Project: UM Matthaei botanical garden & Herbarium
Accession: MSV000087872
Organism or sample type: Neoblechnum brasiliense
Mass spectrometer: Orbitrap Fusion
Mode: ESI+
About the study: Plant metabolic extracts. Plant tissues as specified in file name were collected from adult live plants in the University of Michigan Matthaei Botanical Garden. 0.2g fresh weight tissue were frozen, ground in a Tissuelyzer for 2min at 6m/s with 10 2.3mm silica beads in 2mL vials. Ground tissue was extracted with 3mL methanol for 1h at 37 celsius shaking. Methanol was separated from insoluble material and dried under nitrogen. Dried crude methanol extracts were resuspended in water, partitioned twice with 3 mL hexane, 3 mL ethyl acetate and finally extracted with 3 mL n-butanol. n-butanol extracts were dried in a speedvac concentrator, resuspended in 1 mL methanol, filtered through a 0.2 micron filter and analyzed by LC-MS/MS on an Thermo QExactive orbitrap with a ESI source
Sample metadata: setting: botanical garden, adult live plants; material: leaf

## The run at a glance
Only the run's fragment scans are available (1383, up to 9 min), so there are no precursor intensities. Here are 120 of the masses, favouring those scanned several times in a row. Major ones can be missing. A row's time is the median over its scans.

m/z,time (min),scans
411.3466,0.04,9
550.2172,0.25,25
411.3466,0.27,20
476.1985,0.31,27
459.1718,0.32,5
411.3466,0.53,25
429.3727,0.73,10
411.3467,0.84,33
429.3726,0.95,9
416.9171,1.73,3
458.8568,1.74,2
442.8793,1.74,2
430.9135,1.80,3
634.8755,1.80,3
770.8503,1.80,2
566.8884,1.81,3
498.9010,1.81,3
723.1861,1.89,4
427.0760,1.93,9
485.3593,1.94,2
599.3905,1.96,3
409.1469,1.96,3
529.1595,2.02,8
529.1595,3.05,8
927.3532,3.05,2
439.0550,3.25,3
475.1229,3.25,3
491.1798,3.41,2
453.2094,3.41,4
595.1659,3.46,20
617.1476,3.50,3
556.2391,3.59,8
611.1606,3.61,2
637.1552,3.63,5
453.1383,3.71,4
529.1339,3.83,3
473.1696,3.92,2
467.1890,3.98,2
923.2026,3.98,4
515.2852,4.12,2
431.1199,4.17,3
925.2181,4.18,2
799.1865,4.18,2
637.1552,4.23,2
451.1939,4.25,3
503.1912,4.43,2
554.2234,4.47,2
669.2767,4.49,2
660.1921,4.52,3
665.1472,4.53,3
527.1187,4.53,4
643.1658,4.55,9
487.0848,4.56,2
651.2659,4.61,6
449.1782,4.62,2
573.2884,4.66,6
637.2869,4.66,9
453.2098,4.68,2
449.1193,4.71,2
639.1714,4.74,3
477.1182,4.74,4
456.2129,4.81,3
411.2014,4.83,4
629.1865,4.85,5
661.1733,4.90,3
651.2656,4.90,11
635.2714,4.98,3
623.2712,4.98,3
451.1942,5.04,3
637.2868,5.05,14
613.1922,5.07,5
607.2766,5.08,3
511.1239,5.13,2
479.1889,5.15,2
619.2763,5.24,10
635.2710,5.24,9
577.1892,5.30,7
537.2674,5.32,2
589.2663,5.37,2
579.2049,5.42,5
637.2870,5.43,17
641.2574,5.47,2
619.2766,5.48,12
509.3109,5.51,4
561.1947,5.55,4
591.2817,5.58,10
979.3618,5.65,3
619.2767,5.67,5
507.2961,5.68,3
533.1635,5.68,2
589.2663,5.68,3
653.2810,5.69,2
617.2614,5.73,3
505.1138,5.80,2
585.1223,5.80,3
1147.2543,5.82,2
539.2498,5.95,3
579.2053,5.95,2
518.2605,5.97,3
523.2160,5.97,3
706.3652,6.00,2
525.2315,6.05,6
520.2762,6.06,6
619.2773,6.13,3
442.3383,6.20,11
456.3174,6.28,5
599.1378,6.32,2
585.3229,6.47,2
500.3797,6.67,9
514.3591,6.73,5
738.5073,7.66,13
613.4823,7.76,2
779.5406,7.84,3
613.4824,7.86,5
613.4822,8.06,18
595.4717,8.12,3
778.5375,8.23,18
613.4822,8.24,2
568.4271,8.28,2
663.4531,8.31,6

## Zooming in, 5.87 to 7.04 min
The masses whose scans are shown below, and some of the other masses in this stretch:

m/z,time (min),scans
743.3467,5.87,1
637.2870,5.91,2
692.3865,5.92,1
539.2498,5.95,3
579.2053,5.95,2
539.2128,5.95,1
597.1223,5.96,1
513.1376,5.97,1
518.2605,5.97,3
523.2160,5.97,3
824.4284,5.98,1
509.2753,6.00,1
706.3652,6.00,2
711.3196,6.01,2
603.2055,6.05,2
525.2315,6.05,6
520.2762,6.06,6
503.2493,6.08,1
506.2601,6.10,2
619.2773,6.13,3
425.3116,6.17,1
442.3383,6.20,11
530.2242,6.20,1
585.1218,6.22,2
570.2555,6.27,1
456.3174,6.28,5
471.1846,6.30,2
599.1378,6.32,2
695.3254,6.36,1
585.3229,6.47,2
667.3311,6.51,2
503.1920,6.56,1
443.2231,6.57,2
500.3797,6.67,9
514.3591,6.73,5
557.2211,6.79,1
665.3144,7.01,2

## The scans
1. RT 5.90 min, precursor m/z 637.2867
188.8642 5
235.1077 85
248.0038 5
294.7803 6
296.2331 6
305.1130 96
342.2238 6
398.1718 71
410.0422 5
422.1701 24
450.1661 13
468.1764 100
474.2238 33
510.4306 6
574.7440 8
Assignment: Ion formula probably C33H41N4O9+. Another ion of the same compound would help confirm this. Confidence 0.59.
Fragment ions: 235.1077 = C12H15N2O3+; 248.0038 = C7H6NO9+; 296.2331 = C16H30N3O2+; 305.1130 = C15H17N2O5+; 398.1718 = C21H24N3O5+; 422.1701 = C23H24N3O5+; 450.1661 = C24H24N3O6+; 468.1764 = C24H26N3O7+; 474.2238 = C24H32N3O7+

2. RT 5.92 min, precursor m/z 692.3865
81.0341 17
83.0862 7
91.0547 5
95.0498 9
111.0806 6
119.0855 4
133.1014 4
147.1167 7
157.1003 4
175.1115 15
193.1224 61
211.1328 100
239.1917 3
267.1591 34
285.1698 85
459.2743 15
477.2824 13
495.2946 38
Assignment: Likely the lipid MGDG 24:4;O4 (C33H54O14, [M+NH4]+). Confidence 0.80.
Fragment ions: 81.0341 = C5H5O+; 83.0862 = C6H11+; 91.0547 = C7H7+; 95.0498 = C6H7O+; 111.0806 = C7H11O+; 133.1014 = C10H13+; 147.1167 = C11H15+; 175.1115 = C12H15O+; 193.1224 = C12H17O2+; 211.1328 = C12H19O3+; 267.1591 = C15H23O4+; 285.1698 = C15H25O5+; 495.2946 = C27H43O8+

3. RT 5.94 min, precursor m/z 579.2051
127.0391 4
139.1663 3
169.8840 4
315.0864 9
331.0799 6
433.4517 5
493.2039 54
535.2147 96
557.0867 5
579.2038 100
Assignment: Ion C26H36NaO13+, likely [M+Na]+ of C26H36O13; structure open. Confidence 0.78.
Fragment ions: 127.0391 = C6H7O3+; 315.0864 = C17H15O6+; 493.2039 = C23H34NaO10+ (C3H2O3 lost); 535.2147 = C25H36NaO11+ (CO2 lost); 579.2038 = C26H36NaO13+ (precursor)

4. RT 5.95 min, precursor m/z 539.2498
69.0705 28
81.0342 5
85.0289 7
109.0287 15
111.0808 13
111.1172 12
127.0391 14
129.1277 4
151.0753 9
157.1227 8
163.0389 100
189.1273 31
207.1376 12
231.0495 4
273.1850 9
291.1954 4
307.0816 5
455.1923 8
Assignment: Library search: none. Ranked ion formulas (unconfirmed): C27H39O11+ 0.69. The first would be C27H38O11 as [M+H]+. Under C27H39O11+: assigned ions: 455.1923 C22H31O10+, 307.0816 C15H15O7+, 291.1954 C18H27O3+, 273.1850 C18H25O2+, 231.0495 C9H11O7+, 207.1376 C13H19O2+, 189.1273 C13H17O+, 163.0389 C9H7O3+, 157.1227 C9H17O2+, 151.0753 C9H11O2+, 129.1277 C8H17O+, 127.0391 C6H7O3+, 111.1172 C8H15+, 111.0808 C7H11O+, 109.0287 C6H5O2+, 85.0289 C4H5O2+, 81.0342 C5H5O+, 69.0705 C5H9+.

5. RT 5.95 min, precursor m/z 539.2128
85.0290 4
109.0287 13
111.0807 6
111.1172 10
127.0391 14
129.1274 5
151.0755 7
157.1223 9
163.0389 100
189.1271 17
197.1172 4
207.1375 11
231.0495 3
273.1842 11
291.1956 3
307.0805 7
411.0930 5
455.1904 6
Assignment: Ion formula probably C26H35O12+. Confidence 0.83.
Fragment ions: 85.0290 = C4H5O2+; 109.0287 = C6H5O2+; 111.0807 = C7H11O+; 111.1172 = C8H15+; 127.0391 = C6H7O3+; 129.1274 = C8H17O+; 151.0755 = C9H11O2+; 157.1223 = C9H17O2+; 163.0389 = C9H7O3+; 189.1271 = C13H17O+; 207.1375 = C13H19O2+; 273.1842 = C18H25O2+; 307.0805 = C15H15O7+; 411.0930 = C18H19O11+; 455.1904 = C22H31O10+ (C4H4O2 lost)

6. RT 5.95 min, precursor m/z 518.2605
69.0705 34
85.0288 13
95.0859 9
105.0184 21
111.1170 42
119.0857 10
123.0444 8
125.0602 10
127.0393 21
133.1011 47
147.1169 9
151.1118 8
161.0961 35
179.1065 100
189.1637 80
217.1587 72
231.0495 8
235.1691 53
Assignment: Ion formula probably C24H40NO11+. Confidence 0.73.
Fragment ions: 69.0705 = C5H9+; 85.0288 = C4H5O2+; 95.0859 = C7H11+; 105.0184 = C3H5O4+; 111.1170 = C8H15+; 119.0857 = C9H11+; 123.0444 = C7H7O2+; 125.0602 = C7H9O2+; 127.0393 = C6H7O3+; 133.1011 = C10H13+; 147.1169 = C11H15+; 151.1118 = C10H15O+; 161.0961 = C11H13O+; 179.1065 = C11H15O2+; 189.1637 = C14H21+; 217.1587 = C15H21O+; 231.0495 = C9H11O7+; 235.1691 = C15H23O2+

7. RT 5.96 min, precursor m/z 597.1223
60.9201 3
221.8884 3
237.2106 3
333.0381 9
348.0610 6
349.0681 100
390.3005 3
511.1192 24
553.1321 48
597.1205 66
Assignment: Ion C27H26NaO14+, likely [M+Na]+ of C27H26O14; structure open. Confidence 0.93.
Fragment ions: 349.0681 = C18H14NaO6+; 511.1192 = C24H24NaO11+ (C3H2O3 lost); 553.1321 = C26H26NaO12+ (CO2 lost); 597.1205 = C27H26NaO14+ (precursor)

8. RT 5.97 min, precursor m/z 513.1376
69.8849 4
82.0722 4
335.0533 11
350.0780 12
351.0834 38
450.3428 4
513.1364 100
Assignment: Ion formula probably C24H26NaO11+. Confidence 0.85.
Fragment ions: 335.0533 = C17H12NaO6+; 351.0834 = C18H16NaO6+; 513.1364 = C24H26NaO11+ (precursor)
Candidates for C24H26O11 [M+Na]+, with the chance of each: COc1cc2oc(-c3ccc(C)cc3)c(OC3OC(CO)C(O)C(O)C3O)c(=O)c2c(O)c1OC, p=15%; other, p=85%

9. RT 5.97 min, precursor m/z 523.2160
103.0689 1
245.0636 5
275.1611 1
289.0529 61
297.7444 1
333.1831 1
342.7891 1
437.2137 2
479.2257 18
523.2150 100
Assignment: Ion C24H36NaO11+, likely [M+Na]+ of C24H36O11; structure open. Confidence 0.98.
Fragment ions: 245.0636 = C8H14NaO7+; 289.0529 = C9H14NaO9+; 479.2257 = C23H36NaO9+ (CO2 lost); 523.2150 = C24H36NaO11+ (precursor)

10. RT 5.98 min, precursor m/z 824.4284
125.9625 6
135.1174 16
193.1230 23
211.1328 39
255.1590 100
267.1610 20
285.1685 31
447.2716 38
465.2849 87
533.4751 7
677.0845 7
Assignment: Ion formula probably C38H66NO18+. Confidence 0.51.
Fragment ions: 135.1174 = C10H15+; 193.1230 = C12H17O2+; 211.1328 = C12H19O3+; 255.1590 = C14H23O4+; 267.1610 = C18H21NO+•; 285.1685 = C15H25O5+; 465.2849 = C26H41O7+

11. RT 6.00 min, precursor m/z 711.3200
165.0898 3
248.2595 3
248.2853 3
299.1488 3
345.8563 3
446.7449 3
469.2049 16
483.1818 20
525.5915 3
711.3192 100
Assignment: A weak lead: MGDG 24:5;O5, C33H52O15, [M+Na]+. Another ion of the same compound would help confirm this. Confidence 0.60.
Fragment ions: 299.1488 = C15H23O6+; 483.1818 = C21H32NaO11+; 711.3192 = C33H52NaO15+ (precursor)

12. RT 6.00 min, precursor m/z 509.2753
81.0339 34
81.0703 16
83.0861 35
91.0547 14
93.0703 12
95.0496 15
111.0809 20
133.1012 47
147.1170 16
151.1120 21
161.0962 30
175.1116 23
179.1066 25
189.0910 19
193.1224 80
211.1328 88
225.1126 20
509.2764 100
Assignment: Ion formula probably C27H41O9+. Confidence 0.79.
Fragment ions: 81.0339 = C5H5O+; 81.0703 = C6H9+; 83.0861 = C6H11+; 91.0547 = C7H7+; 93.0703 = C7H9+; 95.0496 = C6H7O+; 111.0809 = C7H11O+; 133.1012 = C10H13+; 147.1170 = C11H15+; 151.1120 = C10H15O+; 161.0962 = C11H13O+; 175.1116 = C12H15O+; 179.1066 = C11H15O2+; 189.0910 = C12H13O2+; 193.1224 = C12H17O2+; 211.1328 = C12H19O3+; 225.1126 = C12H17O4+; 509.2764 = C27H41O9+ (precursor)

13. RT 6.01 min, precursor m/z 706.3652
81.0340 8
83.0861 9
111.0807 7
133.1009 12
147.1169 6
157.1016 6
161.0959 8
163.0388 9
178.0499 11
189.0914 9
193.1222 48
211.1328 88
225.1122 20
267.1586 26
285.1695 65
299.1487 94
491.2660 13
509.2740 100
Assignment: Elutes with scan 11, and together they fit one molecule, C33H52O15, as [M+Na]+ there and [M+NH4]+ here. A weak lead: MGDG 24:5;O5, C33H52O15, [M+NH4]+. Confidence 0.65.
Fragment ions: 81.0340 = C5H5O+; 83.0861 = C6H11+; 111.0807 = C7H11O+; 133.1009 = C10H13+; 147.1169 = C11H15+; 157.1016 = C12H13+; 161.0959 = C11H13O+; 163.0388 = C9H7O3+; 178.0499 = C9H8NO3+; 189.0914 = C12H13O2+; 193.1222 = C12H17O2+; 211.1328 = C12H19O3+; 225.1122 = C12H17O4+; 267.1586 = C15H23O4+; 285.1695 = C15H25O5+; 299.1487 = C15H23O6+; 509.2740 = C27H41O9+

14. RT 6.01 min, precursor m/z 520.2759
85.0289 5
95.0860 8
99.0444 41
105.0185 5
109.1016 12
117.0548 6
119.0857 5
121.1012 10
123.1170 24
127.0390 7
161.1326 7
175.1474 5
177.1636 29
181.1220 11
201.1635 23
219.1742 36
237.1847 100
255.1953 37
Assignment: Ion C24H42NO11+, likely [M+NH4]+ of C24H38O11; structure open. Confidence 0.98.
Fragment ions: 85.0289 = C4H5O2+; 95.0860 = C7H11+; 99.0444 = C5H7O2+; 105.0185 = C3H5O4+; 109.1016 = C8H13+; 117.0548 = C5H9O3+; 119.0857 = C9H11+; 121.1012 = C9H13+; 123.1170 = C9H15+; 127.0390 = C6H7O3+; 161.1326 = C12H17+; 175.1474 = C13H19+; 177.1636 = C13H21+; 181.1220 = C11H17O2+; 201.1635 = C15H21+; 219.1742 = C15H23O+; 237.1847 = C15H25O2+; 255.1953 = C15H27O3+

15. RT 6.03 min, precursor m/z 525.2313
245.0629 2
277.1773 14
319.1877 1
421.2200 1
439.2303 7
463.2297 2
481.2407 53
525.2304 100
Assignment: Comes out with scan 14, and together they fit one molecule, C24H38O11, as [M+NH4]+ there and [M+Na]+ here. That would make the ion C24H38NaO11+.
Fragment ions: 277.1773 = C15H26NaO3+; 439.2303 = C21H36NaO8+ (C3H2O3 lost); 481.2407 = C23H38NaO9+ (CO2 lost); 525.2304 = C24H38NaO11+ (precursor)

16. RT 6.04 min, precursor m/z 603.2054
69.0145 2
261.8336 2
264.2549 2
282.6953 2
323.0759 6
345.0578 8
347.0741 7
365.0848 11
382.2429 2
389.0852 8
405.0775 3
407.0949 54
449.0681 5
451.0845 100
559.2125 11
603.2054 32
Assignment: Ion C28H36NaO13+, likely [M+Na]+ of C28H36O13; structure open. Confidence 0.86.
Fragment ions: 323.0759 = C15H15O8+; 345.0578 = C15H14NaO8+; 347.0741 = C15H16NaO8+; 407.0949 = C17H20NaO10+; 449.0681 = C18H18NaO12+; 451.0845 = C18H20NaO12+; 559.2125 = C27H36NaO11+ (CO2 lost); 603.2054 = C28H36NaO13+ (precursor)

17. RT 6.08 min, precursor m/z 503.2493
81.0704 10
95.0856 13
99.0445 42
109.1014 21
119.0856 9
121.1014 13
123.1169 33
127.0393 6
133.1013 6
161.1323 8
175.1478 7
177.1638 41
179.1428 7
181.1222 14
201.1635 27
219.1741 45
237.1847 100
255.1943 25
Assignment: Appears at about the same time as scan 14, and together they fit one molecule, C24H38O11, as [M+NH4]+ there and [M+H]+ here. So this ion is probably C24H39O11+.
Fragment ions: 81.0704 = C6H9+; 95.0856 = C7H11+; 99.0445 = C5H7O2+; 109.1014 = C8H13+; 119.0856 = C9H11+; 121.1014 = C9H13+; 123.1169 = C9H15+; 127.0393 = C6H7O3+; 133.1013 = C10H13+; 161.1323 = C12H17+; 175.1478 = C13H19+; 177.1638 = C13H21+; 179.1428 = C12H19O+; 181.1222 = C11H17O2+; 201.1635 = C15H21+; 219.1741 = C15H23O+; 237.1847 = C15H25O2+; 255.1943 = C15H27O3+

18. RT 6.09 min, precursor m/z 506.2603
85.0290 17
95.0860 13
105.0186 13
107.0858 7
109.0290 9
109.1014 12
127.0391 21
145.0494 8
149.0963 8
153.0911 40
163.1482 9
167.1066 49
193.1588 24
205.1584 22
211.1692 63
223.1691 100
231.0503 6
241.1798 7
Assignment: Ion C23H40NO11+, likely [M+NH4]+ of C23H36O11; structure open. Confidence 0.98.
Fragment ions: 85.0290 = C4H5O2+; 95.0860 = C7H11+; 105.0186 = C3H5O4+; 107.0858 = C8H11+; 109.0290 = C6H5O2+; 109.1014 = C8H13+; 127.0391 = C6H7O3+; 145.0494 = C6H9O4+; 149.0963 = C10H13O+; 153.0911 = C9H13O2+; 163.1482 = C12H19+; 167.1066 = C10H15O2+; 193.1588 = C13H21O+; 205.1584 = C14H21O+; 211.1692 = C13H23O2+; 223.1691 = C14H23O2+; 231.0503 = C9H11O7+; 241.1798 = C14H25O3+

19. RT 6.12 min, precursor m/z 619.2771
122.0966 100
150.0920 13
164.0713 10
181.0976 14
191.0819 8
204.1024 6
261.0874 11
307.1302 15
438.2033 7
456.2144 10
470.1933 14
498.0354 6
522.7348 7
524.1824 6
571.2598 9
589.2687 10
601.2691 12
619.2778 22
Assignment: Ion C33H39N4O8+, likely [M+H]+ of C33H38N4O8; structure open. Confidence 0.84.
Fragment ions: 122.0966 = C8H12N+; 150.0920 = C9H12NO+; 164.0713 = C9H10NO2+; 181.0976 = C9H13N2O2+; 191.0819 = C10H11N2O2+; 204.1024 = C12H14NO2+; 261.0874 = C13H13N2O4+; 307.1302 = C15H19N2O5+; 438.2033 = C24H28N3O5+; 470.1933 = C24H28N3O7+; 524.1824 = C30H26N3O6+; 589.2687 = C32H37N4O7+ (CH2O lost); 619.2778 = C33H39N4O8+ (precursor)

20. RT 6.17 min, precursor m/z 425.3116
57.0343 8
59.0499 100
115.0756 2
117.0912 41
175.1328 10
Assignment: Putatively PPG (7) (C21H44O8, [M+H]+): CC(O)COC(C)COC(C)COC(C)COC(C)COC(C)COC(C)CO A positional isomer or stereoisomer could give the same spectrum. Belongs to Organic oxygen compounds / Organooxygen compounds.
Fragment ions: 57.0343 = C3H5O+; 59.0499 = C3H7O+; 115.0756 = C6H11O2+; 117.0912 = C6H13O2+; 175.1328 = C9H19O3+

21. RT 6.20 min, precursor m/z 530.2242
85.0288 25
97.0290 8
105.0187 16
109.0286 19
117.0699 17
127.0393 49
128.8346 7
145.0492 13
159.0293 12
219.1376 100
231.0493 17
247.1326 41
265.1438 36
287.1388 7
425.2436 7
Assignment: Ion C24H36NO12+, likely [M+NH4]+ of C24H32O12; structure open. Confidence 0.76.
Fragment ions: 85.0288 = C4H5O2+; 97.0290 = C5H5O2+; 105.0187 = C3H5O4+; 109.0286 = C6H5O2+; 117.0699 = C9H9+; 127.0393 = C6H7O3+; 145.0492 = C6H9O4+; 159.0293 = C6H7O5+; 219.1376 = C14H19O2+; 231.0493 = C9H11O7+; 247.1326 = C15H19O3+; 265.1438 = C15H21O4+

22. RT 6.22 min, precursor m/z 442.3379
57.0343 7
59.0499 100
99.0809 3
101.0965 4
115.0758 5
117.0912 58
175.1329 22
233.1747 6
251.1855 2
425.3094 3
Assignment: Appears at about the same time as scan 20, and the two masses fit one molecule, C21H44O8, as [M+H]+ there and [M+NH4]+ here. Likely PPG (7), CC(O)COC(C)COC(C)COC(C)COC(C)COC(C)COC(C)CO (C21H44O8, [M+NH4]+). Confidence 0.86. Likely class: Organooxygen compounds.
Fragment ions: 57.0343 = C3H5O+; 59.0499 = C3H7O+; 115.0758 = C6H11O2+; 117.0912 = C6H13O2+; 175.1329 = C9H19O3+; 233.1747 = C12H25O4+
Candidates for C21H44O8 [M+NH4]+, with the chance of each: PPG (7), CC(O)COC(C)COC(C)COC(C)COC(C)COC(C)COC(C)CO, p=86%; CC(O)COCC(C)OCC(C)OCC(C)OCC(C)OCC(C)OCC(C)O, p=3%; other, p=11%

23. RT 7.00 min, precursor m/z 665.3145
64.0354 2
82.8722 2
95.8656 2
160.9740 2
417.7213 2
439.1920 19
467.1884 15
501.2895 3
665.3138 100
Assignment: Ion formula probably C32H50NaO13+. Confidence 0.85.
Fragment ions: 439.1920 = C20H32NaO9+; 467.1884 = C21H32NaO10+; 501.2895 = C22H45O12+; 665.3138 = C32H50NaO13+ (precursor)
Candidates for C32H50O13 [M+Na]+, with the chance of each: Steviolbioside, C=C1CC23CCC4C(C)(C(=O)O)CCCC4(C)C2CCC1(OC1OC(CO)C(O)C(O)C1OC1OC(CO)C(O)C(O)C1O)C3, p=15%; other, p=85%

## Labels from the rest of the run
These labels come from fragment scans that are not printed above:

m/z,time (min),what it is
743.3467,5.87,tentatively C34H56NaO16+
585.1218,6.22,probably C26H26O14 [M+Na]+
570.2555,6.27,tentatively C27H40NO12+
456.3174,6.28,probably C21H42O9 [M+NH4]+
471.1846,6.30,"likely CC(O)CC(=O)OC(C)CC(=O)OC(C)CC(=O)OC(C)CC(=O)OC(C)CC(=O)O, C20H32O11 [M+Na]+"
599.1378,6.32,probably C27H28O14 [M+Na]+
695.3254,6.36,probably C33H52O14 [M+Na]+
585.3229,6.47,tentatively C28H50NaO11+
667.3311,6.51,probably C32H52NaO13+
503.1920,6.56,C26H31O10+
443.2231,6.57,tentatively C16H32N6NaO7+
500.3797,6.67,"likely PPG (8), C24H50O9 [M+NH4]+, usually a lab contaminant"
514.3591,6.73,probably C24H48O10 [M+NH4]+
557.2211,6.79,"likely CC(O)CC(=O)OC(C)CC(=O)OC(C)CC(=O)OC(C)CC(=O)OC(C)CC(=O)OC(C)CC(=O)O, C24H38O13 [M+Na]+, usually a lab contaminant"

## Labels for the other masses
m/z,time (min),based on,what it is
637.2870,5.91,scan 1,tentatively C33H41N4O9+
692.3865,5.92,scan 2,"likely MGDG 24:4;O4, C33H54O14 [M+NH4]+"
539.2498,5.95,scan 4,not assigned
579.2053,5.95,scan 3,probably C26H36O13 [M+Na]+
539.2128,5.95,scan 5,tentatively C26H35O12+
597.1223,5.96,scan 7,probably C27H26O14 [M+Na]+
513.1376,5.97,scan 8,tentatively C24H26NaO11+
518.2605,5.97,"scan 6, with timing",probably [M+NH4]+ of the molecule that gives 523.2160 (C24H36O11)
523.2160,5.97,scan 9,probably C24H36O11 [M+Na]+
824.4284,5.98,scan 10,tentatively C38H66NO18+
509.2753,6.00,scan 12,tentatively C27H41O9+
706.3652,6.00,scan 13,"tentatively MGDG 24:5;O5, C33H52O15 [M+NH4]+"
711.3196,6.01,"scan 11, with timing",probably [M+Na]+ of the molecule that gives 706.3652 (tentatively MGDG 24:5;O5)
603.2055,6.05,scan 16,probably C28H36O13 [M+Na]+
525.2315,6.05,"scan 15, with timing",probably [M+Na]+ of the molecule that gives 520.2762 (C24H38O11)
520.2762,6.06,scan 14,probably C24H38O11 [M+NH4]+
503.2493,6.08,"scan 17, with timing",probably [M+H]+ of the molecule that gives 520.2762 (C24H38O11)
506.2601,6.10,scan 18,probably C23H36O11 [M+NH4]+
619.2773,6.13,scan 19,probably C33H38N4O8 [M+H]+
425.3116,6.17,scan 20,"putatively PPG (7), C21H44O8 [M+H]+, usually a lab contaminant"
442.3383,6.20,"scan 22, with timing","probably [M+NH4]+ of the molecule that gives 425.3116 (putatively PPG (7)), usually a lab contaminant"
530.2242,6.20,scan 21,probably C24H32O12 [M+NH4]+
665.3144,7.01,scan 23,tentatively C32H50NaO13+

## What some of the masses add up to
- At 5.97 min, 2 masses probably come from one molecule, C24H36O11: 523.2160 [M+Na]+ and 518.2605 [M+NH4]+.
- At 6.00 min, 2 masses probably come from one molecule, tentatively MGDG 24:5;O5 (C33H52O15): 706.3652 [M+NH4]+ and 711.3196 [M+Na]+.
- At 6.06 min, 3 masses probably come from one molecule, C24H38O11: 520.2762 [M+NH4]+, 503.2493 [M+H]+ and 525.2315 [M+Na]+.
- At 6.17 min, 2 masses probably come from one molecule, putatively PPG (7) (C21H44O8), usually a lab contaminant: 425.3116 [M+H]+ and 442.3383 [M+NH4]+.